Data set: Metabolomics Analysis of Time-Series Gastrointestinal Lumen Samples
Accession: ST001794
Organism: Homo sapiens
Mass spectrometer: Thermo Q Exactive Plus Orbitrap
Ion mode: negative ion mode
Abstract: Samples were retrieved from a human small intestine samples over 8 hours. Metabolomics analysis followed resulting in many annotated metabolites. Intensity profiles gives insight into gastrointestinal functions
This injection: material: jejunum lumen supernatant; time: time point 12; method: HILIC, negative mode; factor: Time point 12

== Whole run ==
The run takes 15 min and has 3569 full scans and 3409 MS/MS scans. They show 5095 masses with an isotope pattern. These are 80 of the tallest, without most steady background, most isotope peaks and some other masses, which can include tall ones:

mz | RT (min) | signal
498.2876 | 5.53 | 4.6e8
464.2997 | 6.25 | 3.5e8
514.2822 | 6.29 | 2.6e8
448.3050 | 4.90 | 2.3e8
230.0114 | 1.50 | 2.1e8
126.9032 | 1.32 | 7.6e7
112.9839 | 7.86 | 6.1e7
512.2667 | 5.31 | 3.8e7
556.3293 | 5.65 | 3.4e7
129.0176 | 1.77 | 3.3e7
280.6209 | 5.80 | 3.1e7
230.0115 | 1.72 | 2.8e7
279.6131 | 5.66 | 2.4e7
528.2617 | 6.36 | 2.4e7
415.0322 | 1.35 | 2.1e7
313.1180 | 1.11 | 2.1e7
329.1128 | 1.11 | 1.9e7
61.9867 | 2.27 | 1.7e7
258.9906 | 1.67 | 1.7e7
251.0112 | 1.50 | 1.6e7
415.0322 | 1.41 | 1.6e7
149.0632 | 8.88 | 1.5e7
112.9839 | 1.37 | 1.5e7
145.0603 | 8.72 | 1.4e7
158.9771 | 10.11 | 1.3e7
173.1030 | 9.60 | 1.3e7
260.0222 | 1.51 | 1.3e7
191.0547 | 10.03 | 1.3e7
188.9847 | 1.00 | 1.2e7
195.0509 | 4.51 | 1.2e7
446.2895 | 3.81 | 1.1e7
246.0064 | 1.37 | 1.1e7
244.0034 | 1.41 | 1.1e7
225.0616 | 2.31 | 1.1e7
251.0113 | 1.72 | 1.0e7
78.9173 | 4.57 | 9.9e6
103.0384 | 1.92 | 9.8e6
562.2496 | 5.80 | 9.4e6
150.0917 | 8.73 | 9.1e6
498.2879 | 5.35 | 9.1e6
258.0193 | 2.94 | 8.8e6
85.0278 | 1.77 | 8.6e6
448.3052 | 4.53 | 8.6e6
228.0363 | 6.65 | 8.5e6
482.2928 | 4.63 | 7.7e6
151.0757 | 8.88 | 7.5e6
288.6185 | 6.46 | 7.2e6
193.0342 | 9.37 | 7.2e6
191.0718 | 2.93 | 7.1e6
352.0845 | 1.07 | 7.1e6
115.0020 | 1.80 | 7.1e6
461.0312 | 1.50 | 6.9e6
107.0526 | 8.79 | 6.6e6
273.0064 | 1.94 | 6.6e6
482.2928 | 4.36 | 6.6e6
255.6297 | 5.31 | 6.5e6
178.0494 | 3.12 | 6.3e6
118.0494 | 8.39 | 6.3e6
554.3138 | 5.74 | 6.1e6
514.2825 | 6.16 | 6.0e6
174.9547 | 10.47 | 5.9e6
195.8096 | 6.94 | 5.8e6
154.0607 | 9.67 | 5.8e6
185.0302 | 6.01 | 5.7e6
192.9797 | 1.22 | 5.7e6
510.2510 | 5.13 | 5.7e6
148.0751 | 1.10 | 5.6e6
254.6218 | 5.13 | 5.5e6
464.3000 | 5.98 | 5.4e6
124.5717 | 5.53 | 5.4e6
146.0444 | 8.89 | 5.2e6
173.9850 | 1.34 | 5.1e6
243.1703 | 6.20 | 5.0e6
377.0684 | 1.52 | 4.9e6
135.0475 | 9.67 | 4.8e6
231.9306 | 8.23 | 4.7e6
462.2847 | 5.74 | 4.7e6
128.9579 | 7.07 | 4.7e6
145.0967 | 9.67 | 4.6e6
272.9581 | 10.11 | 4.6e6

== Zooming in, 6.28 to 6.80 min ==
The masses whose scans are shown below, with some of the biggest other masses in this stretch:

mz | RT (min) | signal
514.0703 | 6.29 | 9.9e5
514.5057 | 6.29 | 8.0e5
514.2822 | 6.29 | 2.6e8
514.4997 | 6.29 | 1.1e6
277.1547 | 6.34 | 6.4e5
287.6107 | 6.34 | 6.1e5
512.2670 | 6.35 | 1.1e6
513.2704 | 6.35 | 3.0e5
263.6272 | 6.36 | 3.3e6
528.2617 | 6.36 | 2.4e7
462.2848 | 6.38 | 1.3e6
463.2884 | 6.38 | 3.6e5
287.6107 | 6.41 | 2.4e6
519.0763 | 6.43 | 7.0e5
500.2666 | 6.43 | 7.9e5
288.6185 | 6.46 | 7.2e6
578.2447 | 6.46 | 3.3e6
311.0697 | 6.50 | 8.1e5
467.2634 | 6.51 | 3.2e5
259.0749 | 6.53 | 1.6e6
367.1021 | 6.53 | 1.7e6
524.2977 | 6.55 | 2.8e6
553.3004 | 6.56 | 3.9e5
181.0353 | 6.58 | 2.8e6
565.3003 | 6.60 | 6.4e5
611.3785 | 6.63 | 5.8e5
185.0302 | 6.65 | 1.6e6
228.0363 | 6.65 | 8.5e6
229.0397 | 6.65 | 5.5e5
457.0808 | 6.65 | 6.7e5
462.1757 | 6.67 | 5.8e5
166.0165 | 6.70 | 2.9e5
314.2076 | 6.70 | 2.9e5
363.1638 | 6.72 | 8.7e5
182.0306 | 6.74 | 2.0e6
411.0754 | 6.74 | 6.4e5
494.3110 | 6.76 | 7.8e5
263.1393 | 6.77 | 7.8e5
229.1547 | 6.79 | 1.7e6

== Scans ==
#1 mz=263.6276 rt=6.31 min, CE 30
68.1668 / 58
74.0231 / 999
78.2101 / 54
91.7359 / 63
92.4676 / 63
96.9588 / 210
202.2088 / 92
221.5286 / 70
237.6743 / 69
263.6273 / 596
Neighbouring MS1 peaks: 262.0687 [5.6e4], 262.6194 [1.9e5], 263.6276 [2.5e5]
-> Reads as multiply charged ion. Another ion of the same compound would help confirm this.

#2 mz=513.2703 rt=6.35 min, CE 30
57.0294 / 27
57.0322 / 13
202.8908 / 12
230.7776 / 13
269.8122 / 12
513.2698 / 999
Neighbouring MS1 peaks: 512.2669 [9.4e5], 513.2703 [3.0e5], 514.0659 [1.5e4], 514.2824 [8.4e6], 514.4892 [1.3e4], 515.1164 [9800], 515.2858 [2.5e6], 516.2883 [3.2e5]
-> Best ion formula, uncertain: C26H42NO7S-. What was isolated is the M+1 isotope of that ion.

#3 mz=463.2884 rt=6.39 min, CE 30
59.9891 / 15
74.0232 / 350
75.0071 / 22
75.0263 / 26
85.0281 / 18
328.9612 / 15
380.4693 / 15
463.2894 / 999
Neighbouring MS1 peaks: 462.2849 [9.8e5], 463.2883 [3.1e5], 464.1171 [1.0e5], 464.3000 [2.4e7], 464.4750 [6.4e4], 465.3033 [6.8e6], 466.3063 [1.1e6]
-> Best ion formula, uncertain: C26H40NO6-. What was isolated is the M+1 isotope of that ion.

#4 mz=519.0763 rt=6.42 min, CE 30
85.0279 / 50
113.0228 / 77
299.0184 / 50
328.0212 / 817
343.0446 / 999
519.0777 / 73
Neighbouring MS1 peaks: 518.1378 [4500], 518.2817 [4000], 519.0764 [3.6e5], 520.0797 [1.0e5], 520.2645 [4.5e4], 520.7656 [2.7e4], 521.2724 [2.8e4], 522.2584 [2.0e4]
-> C23H19O14-; most likely C23H20O14 as [M-H]-. No structure assigned.

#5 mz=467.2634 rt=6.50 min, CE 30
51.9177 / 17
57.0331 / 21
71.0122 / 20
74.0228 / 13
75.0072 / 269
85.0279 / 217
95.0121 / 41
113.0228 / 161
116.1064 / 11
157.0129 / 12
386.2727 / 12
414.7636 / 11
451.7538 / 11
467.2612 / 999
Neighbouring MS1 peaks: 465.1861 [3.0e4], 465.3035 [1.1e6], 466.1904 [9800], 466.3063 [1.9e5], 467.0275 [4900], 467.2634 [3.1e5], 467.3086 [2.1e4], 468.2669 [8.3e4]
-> Fragments with one fitting formula: 113.0228 C5H5O3-, 95.0121 C5H3O2-. Possible markers: 113.0228 (hexuronic acid or hexose fragment).

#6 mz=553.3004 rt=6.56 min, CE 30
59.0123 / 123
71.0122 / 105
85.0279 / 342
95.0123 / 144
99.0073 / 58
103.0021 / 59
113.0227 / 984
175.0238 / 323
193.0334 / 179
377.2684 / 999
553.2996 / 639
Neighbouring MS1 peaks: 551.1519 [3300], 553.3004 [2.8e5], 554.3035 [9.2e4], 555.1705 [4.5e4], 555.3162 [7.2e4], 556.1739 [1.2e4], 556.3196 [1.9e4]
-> Composition C29H45O10-; not identified further. Likely class: Steroids and steroid derivatives.
Peak formulas, by exact mass: 59.0123 C2H3O2- | 71.0122 C3H3O2- | 85.0279 C4H5O2- | 95.0123 C5H3O2- | 99.0073 C4H3O3- | 103.0021 C3H3O4- | 113.0227 C5H5O3- | 175.0238 C6H7O6- | 193.0334 C6H9O7- | 553.2996 C29H45O10- precursor

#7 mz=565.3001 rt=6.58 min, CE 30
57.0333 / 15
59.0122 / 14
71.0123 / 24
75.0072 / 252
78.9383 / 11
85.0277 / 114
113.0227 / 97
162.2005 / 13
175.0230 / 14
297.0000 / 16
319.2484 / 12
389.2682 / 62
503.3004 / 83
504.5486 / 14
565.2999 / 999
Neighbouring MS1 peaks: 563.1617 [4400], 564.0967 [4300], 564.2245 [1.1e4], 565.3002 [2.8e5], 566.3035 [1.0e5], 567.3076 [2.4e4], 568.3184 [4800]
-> Fragments with one fitting formula: 113.0227 C5H5O3-, 57.0333 C3H5O-. Possible markers: 113.0227 (hexuronic acid or hexose fragment).

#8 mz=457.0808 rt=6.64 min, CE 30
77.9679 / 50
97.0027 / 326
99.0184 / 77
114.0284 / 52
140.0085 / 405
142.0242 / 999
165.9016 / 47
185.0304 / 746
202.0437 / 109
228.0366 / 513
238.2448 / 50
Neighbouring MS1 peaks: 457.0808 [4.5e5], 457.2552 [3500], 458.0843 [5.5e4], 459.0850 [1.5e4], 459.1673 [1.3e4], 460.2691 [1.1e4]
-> Best ion formula, uncertain: C12H13N10O10-.
Peak formulas, by exact mass: 97.0027 C3HN2O2- | 99.0184 C3H3N2O2- | 140.0085 C4H2N3O3- | 142.0242 C4H4N3O3-

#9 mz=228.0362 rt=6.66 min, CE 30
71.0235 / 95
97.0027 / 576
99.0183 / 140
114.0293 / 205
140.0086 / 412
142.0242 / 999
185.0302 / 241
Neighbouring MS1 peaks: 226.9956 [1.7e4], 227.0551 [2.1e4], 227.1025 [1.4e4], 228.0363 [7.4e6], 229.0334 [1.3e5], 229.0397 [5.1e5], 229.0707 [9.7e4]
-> Best ion formula, uncertain: C6H6N5O5-.
Peak formulas, by exact mass: 71.0235 C2H3N2O- | 97.0027 C3HN2O2- | 99.0183 C3H3N2O2- | 114.0293 C3H4N3O2- | 140.0086 C4H2N3O3- | 142.0242 C4H4N3O3- | 185.0302 C5H5N4O4-

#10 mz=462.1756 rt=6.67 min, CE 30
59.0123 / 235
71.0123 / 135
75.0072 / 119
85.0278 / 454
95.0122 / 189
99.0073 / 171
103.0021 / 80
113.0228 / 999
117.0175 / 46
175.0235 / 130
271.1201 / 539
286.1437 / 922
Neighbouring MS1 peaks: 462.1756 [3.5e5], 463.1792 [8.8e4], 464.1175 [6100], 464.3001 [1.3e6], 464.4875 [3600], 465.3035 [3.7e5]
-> Losses from the precursor: C6H8O6 to 286.1437. Fragments with one fitting formula: 113.0228 C5H5O3-, 103.0021 C3H3O4-, 99.0073 C4H3O3-, 95.0122 C5H3O2-. Possible markers: 113.0228 (hexuronic acid or hexose fragment).

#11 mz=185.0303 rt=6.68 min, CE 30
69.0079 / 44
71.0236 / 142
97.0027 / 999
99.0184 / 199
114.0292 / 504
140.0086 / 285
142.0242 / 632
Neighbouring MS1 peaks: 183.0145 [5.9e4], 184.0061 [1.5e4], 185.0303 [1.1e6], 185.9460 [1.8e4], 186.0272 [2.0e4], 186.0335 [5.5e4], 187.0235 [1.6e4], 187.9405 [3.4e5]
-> Appears at about the same time as scan 9, whose fragments include this mass, so it may be a piece broken off in the ion source. Going by this scan only: Best ion formula, uncertain: C5H5N4O4-.
Peak formulas, by exact mass: 69.0079 C2HN2O- | 71.0236 C2H3N2O- | 97.0027 C3HN2O2- | 99.0184 C3H3N2O2- | 114.0292 C3H4N3O2- | 140.0086 C4H2N3O3- | 142.0242 C4H4N3O3-

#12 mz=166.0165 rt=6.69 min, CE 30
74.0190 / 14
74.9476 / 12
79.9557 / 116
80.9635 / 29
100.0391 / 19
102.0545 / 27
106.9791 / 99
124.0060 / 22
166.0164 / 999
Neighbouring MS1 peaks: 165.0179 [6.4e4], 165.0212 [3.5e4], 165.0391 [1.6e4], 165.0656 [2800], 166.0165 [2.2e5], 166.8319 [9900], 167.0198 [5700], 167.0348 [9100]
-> [M-H]- of C4H9NO4S, probably N-Acetyltaurine, CC(=O)NCCS(=O)(=O)O. Likely class: Organic sulfonic acids and derivatives.
Chance of each structure for C4H9NO4S [M-H]-: N-Acetyltaurine, CC(=O)NCCS(=O)(=O)O 0.74 | none of these 0.26
Peak formulas, by exact mass: 80.9635 HO3S- | 100.0391 C4H6NO2- | 102.0545 C4H8NO2- | 106.9791 C2H3O3S- | 124.0060 C2H6NO3S- taurine | 166.0164 C4H8NO4S- precursor

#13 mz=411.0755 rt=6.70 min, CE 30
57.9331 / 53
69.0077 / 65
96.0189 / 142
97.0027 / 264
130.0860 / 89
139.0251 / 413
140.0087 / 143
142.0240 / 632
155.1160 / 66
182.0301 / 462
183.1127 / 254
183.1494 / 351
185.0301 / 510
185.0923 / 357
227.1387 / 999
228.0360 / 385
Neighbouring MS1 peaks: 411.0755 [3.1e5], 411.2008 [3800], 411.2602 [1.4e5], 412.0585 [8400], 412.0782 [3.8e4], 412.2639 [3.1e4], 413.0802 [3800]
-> Fragments with one fitting formula: 130.0860 C6H12NO2-, 96.0189 C3H2N3O-.

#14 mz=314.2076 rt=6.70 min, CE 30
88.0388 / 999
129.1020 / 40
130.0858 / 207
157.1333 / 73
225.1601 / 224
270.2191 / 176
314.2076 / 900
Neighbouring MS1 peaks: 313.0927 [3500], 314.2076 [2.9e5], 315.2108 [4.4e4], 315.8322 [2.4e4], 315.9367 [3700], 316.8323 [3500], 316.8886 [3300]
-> Formula candidates: C15H28N3O4-, score 0.42. Fragments with one fitting formula: 157.1333 C8H17N2O-, 88.0388 C3H6NO2-.

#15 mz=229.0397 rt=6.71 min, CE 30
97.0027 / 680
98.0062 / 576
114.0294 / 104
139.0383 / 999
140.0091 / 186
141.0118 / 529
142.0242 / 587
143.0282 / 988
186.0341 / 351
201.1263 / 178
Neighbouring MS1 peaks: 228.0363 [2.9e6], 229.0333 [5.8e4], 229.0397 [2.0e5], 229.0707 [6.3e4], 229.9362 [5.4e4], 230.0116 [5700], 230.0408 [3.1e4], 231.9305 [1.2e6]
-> Best ion formula, uncertain: C6H6N5O5-. What was isolated is the M+1 isotope of that ion.

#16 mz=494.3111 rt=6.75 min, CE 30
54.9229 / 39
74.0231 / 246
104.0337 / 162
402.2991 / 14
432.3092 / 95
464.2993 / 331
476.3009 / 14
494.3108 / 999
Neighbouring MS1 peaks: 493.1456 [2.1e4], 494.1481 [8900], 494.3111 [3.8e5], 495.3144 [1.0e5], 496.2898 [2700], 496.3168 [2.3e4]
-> Losses from the precursor: CH2O to 464.2993. Fragments with one fitting formula: 104.0337 C3H6NO3-.

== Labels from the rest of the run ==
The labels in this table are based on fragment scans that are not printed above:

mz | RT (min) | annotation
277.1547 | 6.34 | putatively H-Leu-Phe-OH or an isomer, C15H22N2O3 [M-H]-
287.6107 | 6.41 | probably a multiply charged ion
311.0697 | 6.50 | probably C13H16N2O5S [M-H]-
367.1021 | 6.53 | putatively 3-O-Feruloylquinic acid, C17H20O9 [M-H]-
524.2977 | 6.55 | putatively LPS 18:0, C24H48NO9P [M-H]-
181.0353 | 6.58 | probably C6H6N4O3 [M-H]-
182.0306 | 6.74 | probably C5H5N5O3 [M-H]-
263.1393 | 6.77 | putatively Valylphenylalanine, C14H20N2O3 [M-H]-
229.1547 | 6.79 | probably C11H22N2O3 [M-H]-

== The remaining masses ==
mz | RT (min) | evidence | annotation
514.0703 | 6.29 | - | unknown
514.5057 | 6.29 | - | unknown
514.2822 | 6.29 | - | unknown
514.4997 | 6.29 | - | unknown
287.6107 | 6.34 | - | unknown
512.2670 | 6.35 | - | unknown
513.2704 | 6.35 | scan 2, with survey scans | probably an isotope peak of 512.2670
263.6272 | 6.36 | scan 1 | probably a multiply charged ion
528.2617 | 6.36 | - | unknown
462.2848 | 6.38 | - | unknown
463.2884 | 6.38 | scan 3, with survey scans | probably an isotope peak of 462.2848
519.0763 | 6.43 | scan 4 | probably C23H20O14 [M-H]-
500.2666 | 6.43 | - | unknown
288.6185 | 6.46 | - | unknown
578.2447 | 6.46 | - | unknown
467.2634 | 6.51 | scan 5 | unknown
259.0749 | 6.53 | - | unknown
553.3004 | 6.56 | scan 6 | C29H45O10-
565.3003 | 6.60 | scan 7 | unknown
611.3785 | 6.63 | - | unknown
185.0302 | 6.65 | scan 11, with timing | C5H5N4O4-, probably an in-source fragment of the molecule that gives 228.0363 (tentatively C6H6N5O5-)
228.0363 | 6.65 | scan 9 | tentatively C6H6N5O5-
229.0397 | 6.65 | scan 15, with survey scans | probably an isotope peak of 228.0363
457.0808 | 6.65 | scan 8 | tentatively C12H13N10O10-
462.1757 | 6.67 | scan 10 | unknown
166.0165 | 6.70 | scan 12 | likely N-Acetyltaurine, C4H9NO4S [M-H]-
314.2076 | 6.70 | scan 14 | unknown
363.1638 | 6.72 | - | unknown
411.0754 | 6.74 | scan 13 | unknown
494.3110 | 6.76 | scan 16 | unknown